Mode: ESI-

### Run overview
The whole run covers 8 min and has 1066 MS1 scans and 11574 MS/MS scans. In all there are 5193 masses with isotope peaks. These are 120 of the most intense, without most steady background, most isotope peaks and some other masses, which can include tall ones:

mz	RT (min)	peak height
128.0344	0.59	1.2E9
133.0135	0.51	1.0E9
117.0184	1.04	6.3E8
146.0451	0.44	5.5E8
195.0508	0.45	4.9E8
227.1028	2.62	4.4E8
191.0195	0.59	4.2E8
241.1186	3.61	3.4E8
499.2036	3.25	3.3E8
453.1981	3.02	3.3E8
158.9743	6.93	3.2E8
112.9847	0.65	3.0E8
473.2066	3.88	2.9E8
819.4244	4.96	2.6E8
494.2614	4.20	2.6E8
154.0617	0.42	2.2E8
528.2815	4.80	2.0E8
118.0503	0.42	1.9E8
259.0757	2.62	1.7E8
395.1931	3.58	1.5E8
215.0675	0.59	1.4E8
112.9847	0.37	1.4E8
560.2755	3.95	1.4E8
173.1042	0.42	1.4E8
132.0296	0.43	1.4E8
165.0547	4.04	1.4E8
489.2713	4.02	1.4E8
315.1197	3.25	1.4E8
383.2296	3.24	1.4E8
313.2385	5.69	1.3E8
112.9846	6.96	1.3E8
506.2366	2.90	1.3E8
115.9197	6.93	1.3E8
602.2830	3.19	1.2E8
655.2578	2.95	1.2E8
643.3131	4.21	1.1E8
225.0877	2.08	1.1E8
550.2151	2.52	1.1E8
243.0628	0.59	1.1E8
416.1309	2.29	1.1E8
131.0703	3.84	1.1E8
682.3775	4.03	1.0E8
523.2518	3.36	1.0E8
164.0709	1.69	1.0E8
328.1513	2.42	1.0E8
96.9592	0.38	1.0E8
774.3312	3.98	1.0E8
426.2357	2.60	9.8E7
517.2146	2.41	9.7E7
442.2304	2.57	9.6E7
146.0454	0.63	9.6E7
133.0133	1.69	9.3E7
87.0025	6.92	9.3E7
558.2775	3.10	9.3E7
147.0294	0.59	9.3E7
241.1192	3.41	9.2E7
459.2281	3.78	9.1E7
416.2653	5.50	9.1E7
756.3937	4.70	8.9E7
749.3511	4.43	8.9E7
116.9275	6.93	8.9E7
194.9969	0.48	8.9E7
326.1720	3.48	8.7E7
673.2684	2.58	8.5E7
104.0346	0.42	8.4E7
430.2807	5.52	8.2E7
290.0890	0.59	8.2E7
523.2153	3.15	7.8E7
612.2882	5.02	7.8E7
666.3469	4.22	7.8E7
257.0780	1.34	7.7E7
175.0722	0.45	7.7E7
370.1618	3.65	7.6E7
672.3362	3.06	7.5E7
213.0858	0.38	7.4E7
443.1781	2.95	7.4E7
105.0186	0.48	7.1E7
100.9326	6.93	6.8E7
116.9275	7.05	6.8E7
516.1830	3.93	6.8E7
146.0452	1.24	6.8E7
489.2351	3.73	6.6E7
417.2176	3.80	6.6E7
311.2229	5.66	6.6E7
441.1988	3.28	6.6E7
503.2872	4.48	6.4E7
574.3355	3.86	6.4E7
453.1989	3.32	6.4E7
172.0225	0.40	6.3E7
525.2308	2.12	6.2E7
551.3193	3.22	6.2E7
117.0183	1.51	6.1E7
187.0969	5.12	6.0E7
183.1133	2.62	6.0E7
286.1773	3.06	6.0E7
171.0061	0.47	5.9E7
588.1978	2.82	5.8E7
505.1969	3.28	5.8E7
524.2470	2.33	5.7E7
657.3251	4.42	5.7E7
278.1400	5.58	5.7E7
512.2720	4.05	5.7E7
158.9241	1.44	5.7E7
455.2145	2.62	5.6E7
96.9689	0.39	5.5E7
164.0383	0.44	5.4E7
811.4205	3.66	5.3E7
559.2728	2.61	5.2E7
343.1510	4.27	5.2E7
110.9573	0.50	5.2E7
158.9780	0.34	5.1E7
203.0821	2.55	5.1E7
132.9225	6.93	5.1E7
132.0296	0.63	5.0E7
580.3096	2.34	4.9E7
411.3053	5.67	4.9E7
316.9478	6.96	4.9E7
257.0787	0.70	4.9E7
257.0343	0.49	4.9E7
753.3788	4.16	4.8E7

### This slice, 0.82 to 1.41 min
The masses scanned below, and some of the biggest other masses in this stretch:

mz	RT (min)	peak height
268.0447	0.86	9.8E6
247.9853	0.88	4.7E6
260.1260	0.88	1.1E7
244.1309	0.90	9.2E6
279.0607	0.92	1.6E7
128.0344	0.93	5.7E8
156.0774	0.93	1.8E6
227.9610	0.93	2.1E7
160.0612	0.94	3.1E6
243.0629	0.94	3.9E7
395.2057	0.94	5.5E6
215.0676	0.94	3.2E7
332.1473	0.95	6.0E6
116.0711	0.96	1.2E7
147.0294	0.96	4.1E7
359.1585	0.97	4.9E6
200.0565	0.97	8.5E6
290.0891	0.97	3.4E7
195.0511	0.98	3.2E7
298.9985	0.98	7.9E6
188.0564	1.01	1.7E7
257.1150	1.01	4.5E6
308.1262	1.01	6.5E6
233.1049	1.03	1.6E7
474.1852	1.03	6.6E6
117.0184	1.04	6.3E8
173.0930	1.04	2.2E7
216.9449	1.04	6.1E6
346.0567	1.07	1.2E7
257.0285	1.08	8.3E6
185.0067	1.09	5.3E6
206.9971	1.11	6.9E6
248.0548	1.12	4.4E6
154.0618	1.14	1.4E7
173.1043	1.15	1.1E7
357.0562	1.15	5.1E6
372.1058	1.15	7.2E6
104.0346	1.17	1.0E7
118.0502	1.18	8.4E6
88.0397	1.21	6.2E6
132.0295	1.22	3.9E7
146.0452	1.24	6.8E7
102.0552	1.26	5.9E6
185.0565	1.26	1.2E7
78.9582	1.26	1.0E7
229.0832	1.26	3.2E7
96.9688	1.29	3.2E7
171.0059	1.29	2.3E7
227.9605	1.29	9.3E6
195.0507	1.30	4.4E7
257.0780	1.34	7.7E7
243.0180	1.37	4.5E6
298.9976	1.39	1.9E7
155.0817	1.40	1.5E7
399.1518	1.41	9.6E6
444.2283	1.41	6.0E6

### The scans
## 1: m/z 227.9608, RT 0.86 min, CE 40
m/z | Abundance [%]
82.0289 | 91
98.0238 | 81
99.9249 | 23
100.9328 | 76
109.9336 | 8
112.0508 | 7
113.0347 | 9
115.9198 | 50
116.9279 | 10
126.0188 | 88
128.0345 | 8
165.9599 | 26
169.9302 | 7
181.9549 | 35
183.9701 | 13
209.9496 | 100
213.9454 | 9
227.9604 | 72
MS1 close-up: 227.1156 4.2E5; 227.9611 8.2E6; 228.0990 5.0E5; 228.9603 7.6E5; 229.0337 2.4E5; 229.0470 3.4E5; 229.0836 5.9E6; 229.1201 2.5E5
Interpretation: Reads as inorganic or metal-containing ion.

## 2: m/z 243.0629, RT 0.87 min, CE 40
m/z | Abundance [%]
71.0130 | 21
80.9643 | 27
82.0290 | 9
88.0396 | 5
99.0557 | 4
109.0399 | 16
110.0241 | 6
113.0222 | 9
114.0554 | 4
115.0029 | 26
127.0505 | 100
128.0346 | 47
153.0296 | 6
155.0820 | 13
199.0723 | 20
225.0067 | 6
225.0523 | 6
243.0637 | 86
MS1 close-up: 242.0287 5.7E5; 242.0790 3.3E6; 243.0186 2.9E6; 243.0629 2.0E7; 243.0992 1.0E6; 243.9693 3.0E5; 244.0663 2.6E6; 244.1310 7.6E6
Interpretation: Formula candidates: C9H11N2O6- 0.47. Neutral losses: CO2 to 199.0723. Low-mass fragments fit 128.0346 C5H6NO3-, 115.0029 C4H3O4-, 110.0241 C5H4NO2-, 82.0290 C4H4NO-, 71.0130 C3H3O2-.

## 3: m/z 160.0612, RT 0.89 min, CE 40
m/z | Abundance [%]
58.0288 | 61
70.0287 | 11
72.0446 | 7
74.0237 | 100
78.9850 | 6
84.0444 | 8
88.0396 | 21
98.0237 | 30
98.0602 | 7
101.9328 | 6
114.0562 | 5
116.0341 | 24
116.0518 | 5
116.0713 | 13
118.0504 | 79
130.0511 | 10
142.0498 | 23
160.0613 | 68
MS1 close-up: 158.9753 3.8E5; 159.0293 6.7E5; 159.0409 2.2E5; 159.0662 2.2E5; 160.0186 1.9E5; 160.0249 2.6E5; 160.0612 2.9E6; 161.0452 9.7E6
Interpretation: Composition C6H10NO4-; not identified further. Likely class: Carboxylic acids and derivatives. A better scan would help confirm this.
Assigned peaks:
58.0288: C2H4NO-
70.0287: C3H4NO- loss of C3H6O3
72.0446: C3H6NO- loss of C3H4O3
74.0237: C2H4NO2- loss of C4H6O2
84.0444: C4H6NO- loss of C2H4O3
88.0396: C3H6NO2- loss of C3H4O2
98.0237: C4H4NO2- loss of C2H6O2
98.0602: C5H8NO- loss of CH2O3
114.0562: C5H8NO2- loss of CH2O2
116.0341: C4H6NO3- loss of C2H4O
116.0713: C5H10NO2- loss of CO2
118.0504: C4H8NO3- loss of C2H2O
130.0511: C5H8NO3- loss of CH2O
142.0498: C6H8NO3- loss of H2O
160.0613: C6H10NO4- precursor

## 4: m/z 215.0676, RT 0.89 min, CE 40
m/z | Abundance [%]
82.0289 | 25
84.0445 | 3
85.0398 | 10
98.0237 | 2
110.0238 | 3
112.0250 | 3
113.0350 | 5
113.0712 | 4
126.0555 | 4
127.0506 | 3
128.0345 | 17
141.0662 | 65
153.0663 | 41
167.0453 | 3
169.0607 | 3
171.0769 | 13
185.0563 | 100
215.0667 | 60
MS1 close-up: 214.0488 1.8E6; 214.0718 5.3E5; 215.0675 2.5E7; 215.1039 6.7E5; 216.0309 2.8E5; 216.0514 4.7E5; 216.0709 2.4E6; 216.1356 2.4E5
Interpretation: Likely O=C1CCC(C(=O)NC(CO)C(=O)O)N1 or a close isomer (C8H12N2O5, [M-H]-). Likely class: Carboxylic acids and derivatives.
Assigned peaks:
82.0289: C4H4NO-
85.0398: C3H5N2O-
113.0350: C4H5N2O2-
113.0712: C5H9N2O-
126.0555: C6H8NO2- loss of C2H3NO3
128.0345: C5H6NO3- loss of C3H5NO2
141.0662: C6H9N2O2- loss of C2H2O3
153.0663: C7H9N2O2- loss of CH2O3
171.0769: C7H11N2O3- loss of CO2
185.0563: C7H9N2O4- loss of CH2O
215.0667: C8H11N2O5- precursor

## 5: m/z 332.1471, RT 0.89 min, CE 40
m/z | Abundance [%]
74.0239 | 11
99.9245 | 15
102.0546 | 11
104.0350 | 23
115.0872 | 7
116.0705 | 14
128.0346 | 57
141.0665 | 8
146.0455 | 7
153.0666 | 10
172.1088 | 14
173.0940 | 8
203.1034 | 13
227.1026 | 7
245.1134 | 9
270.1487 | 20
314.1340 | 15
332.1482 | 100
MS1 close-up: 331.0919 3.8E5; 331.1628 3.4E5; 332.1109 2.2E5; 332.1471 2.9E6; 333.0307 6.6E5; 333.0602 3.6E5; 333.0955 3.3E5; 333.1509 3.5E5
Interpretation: Neutral losses: H2O to 314.1340, C5H7NO3 to 203.1034. Low-mass fragments fit 128.0346 C5H6NO3-, 116.0705 C5H10NO2-, 115.0872 C5H11N2O-, 102.0546 C4H8NO2-, 74.0239 C2H4NO2-. Often a marker: 74.0239 (glycinate); isomers are possible.

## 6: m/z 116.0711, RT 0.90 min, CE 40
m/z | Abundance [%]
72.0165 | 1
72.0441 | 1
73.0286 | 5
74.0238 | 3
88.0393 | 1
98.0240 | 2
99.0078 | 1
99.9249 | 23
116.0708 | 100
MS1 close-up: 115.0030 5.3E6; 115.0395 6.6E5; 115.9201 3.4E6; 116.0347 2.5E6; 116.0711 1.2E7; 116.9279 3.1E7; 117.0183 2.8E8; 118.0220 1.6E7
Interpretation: Composition C5H10NO2-; not identified further.

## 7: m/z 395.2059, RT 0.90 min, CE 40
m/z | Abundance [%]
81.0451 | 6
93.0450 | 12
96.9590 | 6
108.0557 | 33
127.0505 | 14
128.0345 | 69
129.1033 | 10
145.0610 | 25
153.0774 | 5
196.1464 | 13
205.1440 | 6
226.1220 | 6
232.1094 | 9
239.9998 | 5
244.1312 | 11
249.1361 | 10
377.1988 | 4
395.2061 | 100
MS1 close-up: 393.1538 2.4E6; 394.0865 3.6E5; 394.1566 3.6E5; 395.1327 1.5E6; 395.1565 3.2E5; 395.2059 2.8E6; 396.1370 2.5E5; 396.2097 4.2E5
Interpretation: Formula candidates: C17H27N6O5- 0.08. Low-mass fragments fit 129.1033 C6H13N2O-, 128.0345 C5H6NO3-, 81.0451 C4H5N2-.

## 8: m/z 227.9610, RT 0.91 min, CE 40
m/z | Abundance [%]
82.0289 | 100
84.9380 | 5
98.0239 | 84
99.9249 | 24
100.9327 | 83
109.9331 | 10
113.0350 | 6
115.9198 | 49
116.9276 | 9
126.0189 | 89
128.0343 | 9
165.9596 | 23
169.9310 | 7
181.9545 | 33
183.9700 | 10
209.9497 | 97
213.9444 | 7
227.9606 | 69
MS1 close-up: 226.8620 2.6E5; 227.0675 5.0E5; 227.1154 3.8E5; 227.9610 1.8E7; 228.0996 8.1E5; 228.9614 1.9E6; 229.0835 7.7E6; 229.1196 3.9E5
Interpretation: Reads as inorganic or metal-containing ion.

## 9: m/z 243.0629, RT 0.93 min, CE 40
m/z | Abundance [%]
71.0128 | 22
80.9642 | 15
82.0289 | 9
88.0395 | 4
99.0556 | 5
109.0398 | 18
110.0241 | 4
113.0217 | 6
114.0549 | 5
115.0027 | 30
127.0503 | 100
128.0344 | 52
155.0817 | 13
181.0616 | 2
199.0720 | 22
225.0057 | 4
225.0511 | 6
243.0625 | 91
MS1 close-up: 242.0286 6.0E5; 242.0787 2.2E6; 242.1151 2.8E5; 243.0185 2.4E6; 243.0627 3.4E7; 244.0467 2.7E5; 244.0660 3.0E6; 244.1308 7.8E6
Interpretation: Composition C9H11N2O6-; not identified further. Likely class: Peptidomimetics.
Assigned peaks:
71.0128: C3H3O2-
82.0289: C4H4NO-
99.0556: C4H7N2O-
109.0398: C5H5N2O-
114.0549: C5H8NO2-
115.0027: C4H3O4-
127.0503: C5H7N2O2-
128.0344: C5H6NO3-
155.0817: C7H11N2O2- loss of C2O4
199.0720: C8H11N2O4- loss of CO2
225.0511: C9H9N2O5- loss of H2O
243.0625: C9H11N2O6- precursor

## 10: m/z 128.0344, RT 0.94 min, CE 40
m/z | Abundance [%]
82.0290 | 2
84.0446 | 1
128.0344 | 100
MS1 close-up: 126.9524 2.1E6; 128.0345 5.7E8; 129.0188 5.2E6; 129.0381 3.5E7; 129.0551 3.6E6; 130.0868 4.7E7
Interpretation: Composition C5H6NO3-; not identified further. Likely class: Carboxylic acids and derivatives. May be an in-source fragment.
Assigned peaks:
82.0290: C4H4NO- loss of CH2O2
84.0446: C4H6NO- loss of CO2
128.0344: C5H6NO3- precursor

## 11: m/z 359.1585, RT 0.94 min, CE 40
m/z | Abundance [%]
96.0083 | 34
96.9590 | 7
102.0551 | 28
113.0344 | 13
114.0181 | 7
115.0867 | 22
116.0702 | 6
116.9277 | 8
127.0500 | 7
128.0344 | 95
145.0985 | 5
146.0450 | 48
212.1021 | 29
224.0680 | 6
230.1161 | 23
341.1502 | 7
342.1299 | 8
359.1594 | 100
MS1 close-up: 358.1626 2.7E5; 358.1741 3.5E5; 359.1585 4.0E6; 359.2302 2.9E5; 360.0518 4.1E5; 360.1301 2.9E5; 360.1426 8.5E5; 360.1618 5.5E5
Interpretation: Formula candidates: C12H28N2O8P- 0.46; C19H23N2O5- 0.30; C15H19N8O3- 0.10. Neutral losses: C5H7NO3 to 230.1161. Low-mass fragments fit 128.0344 C5H6NO3-, 116.0702 C5H10NO2-, 115.0867 C5H11N2O-, 114.0181 C4H4NO3-, 102.0551 C4H8NO2-, 96.0083 C4H2NO2-.

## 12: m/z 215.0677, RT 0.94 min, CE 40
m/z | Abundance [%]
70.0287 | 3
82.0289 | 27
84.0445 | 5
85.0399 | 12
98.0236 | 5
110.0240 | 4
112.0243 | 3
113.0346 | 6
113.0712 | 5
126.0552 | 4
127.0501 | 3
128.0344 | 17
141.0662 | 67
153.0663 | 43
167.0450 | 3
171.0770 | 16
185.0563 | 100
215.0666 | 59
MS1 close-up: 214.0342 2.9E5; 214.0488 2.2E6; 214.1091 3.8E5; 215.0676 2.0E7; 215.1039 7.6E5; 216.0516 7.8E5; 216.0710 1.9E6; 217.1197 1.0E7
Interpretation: Likely O=C1CCC(C(=O)NC(CO)C(=O)O)N1 or a close isomer (C8H12N2O5, [M-H]-). Likely class: Carboxylic acids and derivatives.
Assigned peaks:
82.0289: C4H4NO-
84.0445: C4H6NO-
85.0399: C3H5N2O-
98.0236: C4H4NO2-
113.0346: C4H5N2O2-
113.0712: C5H9N2O-
126.0552: C6H8NO2- loss of C2H3NO3
128.0344: C5H6NO3- loss of C3H5NO2
141.0662: C6H9N2O2- loss of C2H2O3
153.0663: C7H9N2O2- loss of CH2O3
171.0770: C7H11N2O3- loss of CO2
185.0563: C7H9N2O4- loss of CH2O
215.0666: C8H11N2O5- precursor

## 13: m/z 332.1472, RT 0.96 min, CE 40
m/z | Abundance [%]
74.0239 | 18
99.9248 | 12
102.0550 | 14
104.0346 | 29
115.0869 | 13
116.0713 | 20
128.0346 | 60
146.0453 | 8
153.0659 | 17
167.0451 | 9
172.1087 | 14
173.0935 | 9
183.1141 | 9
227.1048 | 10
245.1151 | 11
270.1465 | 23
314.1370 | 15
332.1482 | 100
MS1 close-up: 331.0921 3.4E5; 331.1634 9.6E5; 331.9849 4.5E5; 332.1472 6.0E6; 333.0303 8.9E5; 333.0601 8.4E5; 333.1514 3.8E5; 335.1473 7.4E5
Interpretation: Formula candidates: C14H18N7O3- 0.13. Low-mass fragments fit 128.0346 C5H6NO3-, 116.0713 C5H10NO2-, 115.0869 C5H11N2O-, 104.0346 C3H6NO3-, 102.0550 C4H8NO2-, 74.0239 C2H4NO2-. Often a marker: 74.0239 (glycinate); isomers are possible.

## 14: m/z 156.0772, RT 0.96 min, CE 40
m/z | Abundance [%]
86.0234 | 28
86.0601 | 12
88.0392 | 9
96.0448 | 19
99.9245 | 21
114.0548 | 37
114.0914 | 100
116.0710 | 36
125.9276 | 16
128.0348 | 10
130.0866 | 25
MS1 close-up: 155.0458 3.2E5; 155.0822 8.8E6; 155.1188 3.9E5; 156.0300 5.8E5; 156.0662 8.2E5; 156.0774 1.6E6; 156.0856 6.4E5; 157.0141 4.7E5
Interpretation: Low-mass fragments fit 114.0548 C5H8NO2-, 88.0392 C3H6NO2-, 86.0601 C4H8NO-, 86.0234 C3H4NO2-. The spectrum may be mixed.

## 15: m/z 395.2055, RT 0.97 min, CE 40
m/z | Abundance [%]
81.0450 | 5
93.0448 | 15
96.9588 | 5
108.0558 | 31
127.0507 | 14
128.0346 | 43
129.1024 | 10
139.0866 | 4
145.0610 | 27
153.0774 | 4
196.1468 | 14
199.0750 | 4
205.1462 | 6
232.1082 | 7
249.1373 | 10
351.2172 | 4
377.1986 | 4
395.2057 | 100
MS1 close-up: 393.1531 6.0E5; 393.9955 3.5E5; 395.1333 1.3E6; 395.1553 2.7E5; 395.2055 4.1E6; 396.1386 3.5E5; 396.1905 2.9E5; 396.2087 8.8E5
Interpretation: Low-mass fragments fit 128.0346 C5H6NO3-, 81.0450 C4H5N2-.

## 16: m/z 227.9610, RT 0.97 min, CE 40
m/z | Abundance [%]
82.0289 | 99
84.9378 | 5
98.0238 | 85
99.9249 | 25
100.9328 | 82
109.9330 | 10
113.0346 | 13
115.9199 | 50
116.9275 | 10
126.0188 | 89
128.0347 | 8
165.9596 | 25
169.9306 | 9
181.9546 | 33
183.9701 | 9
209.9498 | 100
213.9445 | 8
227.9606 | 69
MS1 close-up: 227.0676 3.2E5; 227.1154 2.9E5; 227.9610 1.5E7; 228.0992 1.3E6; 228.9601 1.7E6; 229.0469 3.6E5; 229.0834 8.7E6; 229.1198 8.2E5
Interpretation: Reads as inorganic or metal-containing ion.

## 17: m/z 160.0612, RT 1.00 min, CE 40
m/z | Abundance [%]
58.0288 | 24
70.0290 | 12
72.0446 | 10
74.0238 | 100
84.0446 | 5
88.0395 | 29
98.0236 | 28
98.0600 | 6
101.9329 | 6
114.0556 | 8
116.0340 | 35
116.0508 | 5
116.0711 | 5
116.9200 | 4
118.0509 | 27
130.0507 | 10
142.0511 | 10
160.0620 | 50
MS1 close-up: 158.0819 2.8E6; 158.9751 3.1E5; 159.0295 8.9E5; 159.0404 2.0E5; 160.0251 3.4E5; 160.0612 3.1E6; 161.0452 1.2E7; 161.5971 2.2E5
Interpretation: C6H11NO4, [M-H]-: CC(O)=NC(C(=O)O)C(C)O or an isomer (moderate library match).
Assigned peaks:
70.0290: C3H4NO- loss of C3H6O3
72.0446: C3H6NO- loss of C3H4O3
74.0238: C2H4NO2- loss of C4H6O2
98.0236: C4H4NO2- loss of C2H6O2
116.0340: C4H6NO3- loss of C2H4O
118.0509: C4H8NO3- loss of C2H2O
160.0620: C6H10NO4- precursor

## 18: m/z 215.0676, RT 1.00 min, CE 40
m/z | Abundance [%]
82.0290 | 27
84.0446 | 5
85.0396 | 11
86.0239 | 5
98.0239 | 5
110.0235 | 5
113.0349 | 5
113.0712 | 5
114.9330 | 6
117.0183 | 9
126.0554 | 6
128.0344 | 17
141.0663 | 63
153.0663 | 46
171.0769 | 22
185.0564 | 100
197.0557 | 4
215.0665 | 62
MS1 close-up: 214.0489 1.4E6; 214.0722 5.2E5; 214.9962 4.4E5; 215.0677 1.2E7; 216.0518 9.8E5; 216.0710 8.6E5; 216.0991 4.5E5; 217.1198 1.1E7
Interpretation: Likely O=C1CCC(C(=O)NC(CO)C(=O)O)N1 or a close isomer (C8H12N2O5, [M-H]-). Likely class: Carboxylic acids and derivatives.
Assigned peaks:
82.0290: C4H4NO-
84.0446: C4H6NO-
85.0396: C3H5N2O-
86.0239: C3H4NO2-
98.0239: C4H4NO2-
110.0235: C5H4NO2-
113.0349: C4H5N2O2-
113.0712: C5H9N2O-
117.0183: C4H5O4- loss of C4H6N2O
126.0554: C6H8NO2- loss of C2H3NO3
128.0344: C5H6NO3- loss of C3H5NO2
141.0663: C6H9N2O2- loss of C2H2O3
153.0663: C7H9N2O2- loss of CH2O3
171.0769: C7H11N2O3- loss of CO2
185.0564: C7H9N2O4- loss of CH2O
197.0557: C8H9N2O4- loss of H2O
215.0665: C8H11N2O5- precursor

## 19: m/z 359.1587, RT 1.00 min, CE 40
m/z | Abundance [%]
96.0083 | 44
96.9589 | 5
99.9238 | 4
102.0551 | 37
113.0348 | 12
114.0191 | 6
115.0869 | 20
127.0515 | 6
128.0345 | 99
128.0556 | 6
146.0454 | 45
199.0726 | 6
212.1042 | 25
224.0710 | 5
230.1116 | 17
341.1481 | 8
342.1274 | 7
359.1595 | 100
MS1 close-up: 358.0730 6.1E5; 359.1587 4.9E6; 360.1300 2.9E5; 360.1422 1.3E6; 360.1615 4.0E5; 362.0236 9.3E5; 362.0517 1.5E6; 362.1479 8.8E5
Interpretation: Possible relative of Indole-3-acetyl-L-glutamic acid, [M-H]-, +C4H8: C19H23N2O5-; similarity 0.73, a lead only. Formula candidates: C12H28N2O8P- 0.44; C15H19N8O3- 0.09. Low-mass fragments fit 128.0345 C5H6NO3-, 115.0869 C5H11N2O-, 114.0191 C4H4NO3-, 102.0551 C4H8NO2-, 96.0083 C4H2NO2-.

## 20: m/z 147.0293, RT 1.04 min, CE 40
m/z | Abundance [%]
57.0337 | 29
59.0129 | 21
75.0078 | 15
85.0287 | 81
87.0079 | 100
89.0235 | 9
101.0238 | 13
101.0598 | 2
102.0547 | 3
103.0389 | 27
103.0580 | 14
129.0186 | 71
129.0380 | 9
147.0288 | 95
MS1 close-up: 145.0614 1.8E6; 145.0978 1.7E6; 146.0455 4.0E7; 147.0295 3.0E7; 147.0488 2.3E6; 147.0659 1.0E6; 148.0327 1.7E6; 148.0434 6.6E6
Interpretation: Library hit: Citramalic acid; C5H8O5; [M-H]-; CC(O)(CC(=O)O)C(=O)O. Alternative with the same formula: 3-Hydroxyglutaric acid (O=C(O)CC(O)CC(=O)O). (Lipids and lipid-like molecules > Fatty Acyls).
Assigned peaks:
57.0337: C3H5O- loss of C2H2O4
59.0129: C2H3O2- loss of C3H4O3
85.0287: C4H5O2- loss of CH2O3
87.0079: C3H3O3- loss of C2H4O2
101.0238: C4H5O3- loss of CH2O2
103.0389: C4H7O3- loss of CO2
129.0186: C5H5O4- loss of H2O
147.0288: C5H7O5- precursor

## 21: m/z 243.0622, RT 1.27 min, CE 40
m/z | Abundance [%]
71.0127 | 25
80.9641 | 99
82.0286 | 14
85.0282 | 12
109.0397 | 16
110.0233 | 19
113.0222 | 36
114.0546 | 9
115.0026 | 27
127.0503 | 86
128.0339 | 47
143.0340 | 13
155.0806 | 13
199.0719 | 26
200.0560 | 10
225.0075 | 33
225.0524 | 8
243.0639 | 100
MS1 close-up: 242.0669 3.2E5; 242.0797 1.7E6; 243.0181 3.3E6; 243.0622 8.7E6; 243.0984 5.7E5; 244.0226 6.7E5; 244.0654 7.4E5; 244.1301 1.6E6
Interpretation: Neutral losses: HNCO to 200.0560, CO2 to 199.0719. Low-mass fragments fit 128.0339 C5H6NO3-, 115.0026 C4H3O4-, 71.0127 C3H3O2-.

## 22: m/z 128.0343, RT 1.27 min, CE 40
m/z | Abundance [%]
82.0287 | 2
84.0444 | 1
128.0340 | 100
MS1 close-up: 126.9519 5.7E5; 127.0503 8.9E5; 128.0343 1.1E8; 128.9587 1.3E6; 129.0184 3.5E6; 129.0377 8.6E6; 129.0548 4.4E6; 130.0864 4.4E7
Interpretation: Composition C5H6NO3-; not identified further. Likely class: Carboxylic acids and derivatives.
Assigned peaks:
82.0287: C4H4NO- loss of CH2O2
84.0444: C4H6NO- loss of CO2
128.0340: C5H6NO3- precursor

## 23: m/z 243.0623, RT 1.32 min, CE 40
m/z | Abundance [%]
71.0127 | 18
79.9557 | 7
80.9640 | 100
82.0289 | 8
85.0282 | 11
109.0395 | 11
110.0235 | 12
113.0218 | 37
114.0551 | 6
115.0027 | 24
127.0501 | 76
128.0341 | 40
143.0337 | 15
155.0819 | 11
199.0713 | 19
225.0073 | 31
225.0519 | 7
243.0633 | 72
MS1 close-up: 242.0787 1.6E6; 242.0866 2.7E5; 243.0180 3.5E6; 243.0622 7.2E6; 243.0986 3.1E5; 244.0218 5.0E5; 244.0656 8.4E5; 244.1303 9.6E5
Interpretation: Neutral losses: CO2 to 199.0713. Low-mass fragments fit 128.0341 C5H6NO3-, 115.0027 C4H3O4-, 114.0551 C5H8NO2-, 110.0235 C5H4NO2-, 109.0395 C5H5N2O-, 82.0289 C4H4NO-, 71.0127 C3H3O2-.

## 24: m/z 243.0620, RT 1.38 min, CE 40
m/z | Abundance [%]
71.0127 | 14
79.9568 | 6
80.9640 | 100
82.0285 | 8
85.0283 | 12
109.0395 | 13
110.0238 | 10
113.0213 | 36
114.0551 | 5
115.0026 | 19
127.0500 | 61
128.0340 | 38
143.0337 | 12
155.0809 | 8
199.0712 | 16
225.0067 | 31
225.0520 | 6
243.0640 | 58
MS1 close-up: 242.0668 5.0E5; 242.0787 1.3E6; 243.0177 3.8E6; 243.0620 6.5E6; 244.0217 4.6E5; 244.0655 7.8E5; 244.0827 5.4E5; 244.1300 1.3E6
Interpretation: Neutral losses: CO2 to 199.0712. Low-mass fragments fit 128.0340 C5H6NO3-, 115.0026 C4H3O4-, 110.0238 C5H4NO2-, 109.0395 C5H5N2O-, 71.0127 C3H3O2-.

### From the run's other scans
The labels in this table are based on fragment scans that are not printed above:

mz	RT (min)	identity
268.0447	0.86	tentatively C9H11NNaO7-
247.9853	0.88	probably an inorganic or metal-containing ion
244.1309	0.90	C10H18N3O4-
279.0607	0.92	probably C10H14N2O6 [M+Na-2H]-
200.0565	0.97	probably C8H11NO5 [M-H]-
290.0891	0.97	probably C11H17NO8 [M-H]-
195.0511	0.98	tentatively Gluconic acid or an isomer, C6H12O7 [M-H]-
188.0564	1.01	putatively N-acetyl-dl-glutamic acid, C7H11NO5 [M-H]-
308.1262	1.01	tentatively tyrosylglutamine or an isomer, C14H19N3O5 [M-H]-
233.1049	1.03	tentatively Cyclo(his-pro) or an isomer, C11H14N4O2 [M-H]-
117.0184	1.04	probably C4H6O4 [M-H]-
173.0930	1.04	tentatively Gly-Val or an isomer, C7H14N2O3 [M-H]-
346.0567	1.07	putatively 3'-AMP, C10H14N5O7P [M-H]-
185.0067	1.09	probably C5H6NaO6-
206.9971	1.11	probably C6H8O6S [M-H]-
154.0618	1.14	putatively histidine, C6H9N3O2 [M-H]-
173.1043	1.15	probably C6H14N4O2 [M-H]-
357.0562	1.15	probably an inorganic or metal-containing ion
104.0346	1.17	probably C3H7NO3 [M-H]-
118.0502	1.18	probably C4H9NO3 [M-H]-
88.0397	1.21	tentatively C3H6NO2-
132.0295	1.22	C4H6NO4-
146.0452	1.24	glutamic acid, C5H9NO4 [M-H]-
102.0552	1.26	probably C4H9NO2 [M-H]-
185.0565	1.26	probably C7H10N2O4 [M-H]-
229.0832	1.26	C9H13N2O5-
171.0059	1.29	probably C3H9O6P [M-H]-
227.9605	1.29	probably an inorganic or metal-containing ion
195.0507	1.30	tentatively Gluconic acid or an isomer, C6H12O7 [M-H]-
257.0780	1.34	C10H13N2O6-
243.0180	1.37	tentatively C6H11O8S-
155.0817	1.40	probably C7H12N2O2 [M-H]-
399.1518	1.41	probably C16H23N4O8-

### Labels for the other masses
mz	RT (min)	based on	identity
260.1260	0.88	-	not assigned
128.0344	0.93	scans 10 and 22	C5H6NO3-
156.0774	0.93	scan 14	not assigned
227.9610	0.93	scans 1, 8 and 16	probably an inorganic or metal-containing ion
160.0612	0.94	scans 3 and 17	tentatively CC(O)=NC(C(=O)O)C(C)O or an isomer, C6H11NO4 [M-H]-
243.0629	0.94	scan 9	C9H11N2O6-
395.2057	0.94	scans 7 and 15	not assigned
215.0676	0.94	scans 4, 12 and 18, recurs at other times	likely O=C1CCC(C(=O)NC(CO)C(=O)O)N1 or an isomer, C8H12N2O5 [M-H]- (perhaps background, or a peak's tail)
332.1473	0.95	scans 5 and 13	not assigned
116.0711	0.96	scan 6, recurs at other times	probably C5H10NO2- (perhaps background, or a peak's tail)
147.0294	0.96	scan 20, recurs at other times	putatively Citramalic acid or an isomer, C5H8O5 [M-H]- (perhaps background, or a peak's tail)
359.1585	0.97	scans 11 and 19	not assigned
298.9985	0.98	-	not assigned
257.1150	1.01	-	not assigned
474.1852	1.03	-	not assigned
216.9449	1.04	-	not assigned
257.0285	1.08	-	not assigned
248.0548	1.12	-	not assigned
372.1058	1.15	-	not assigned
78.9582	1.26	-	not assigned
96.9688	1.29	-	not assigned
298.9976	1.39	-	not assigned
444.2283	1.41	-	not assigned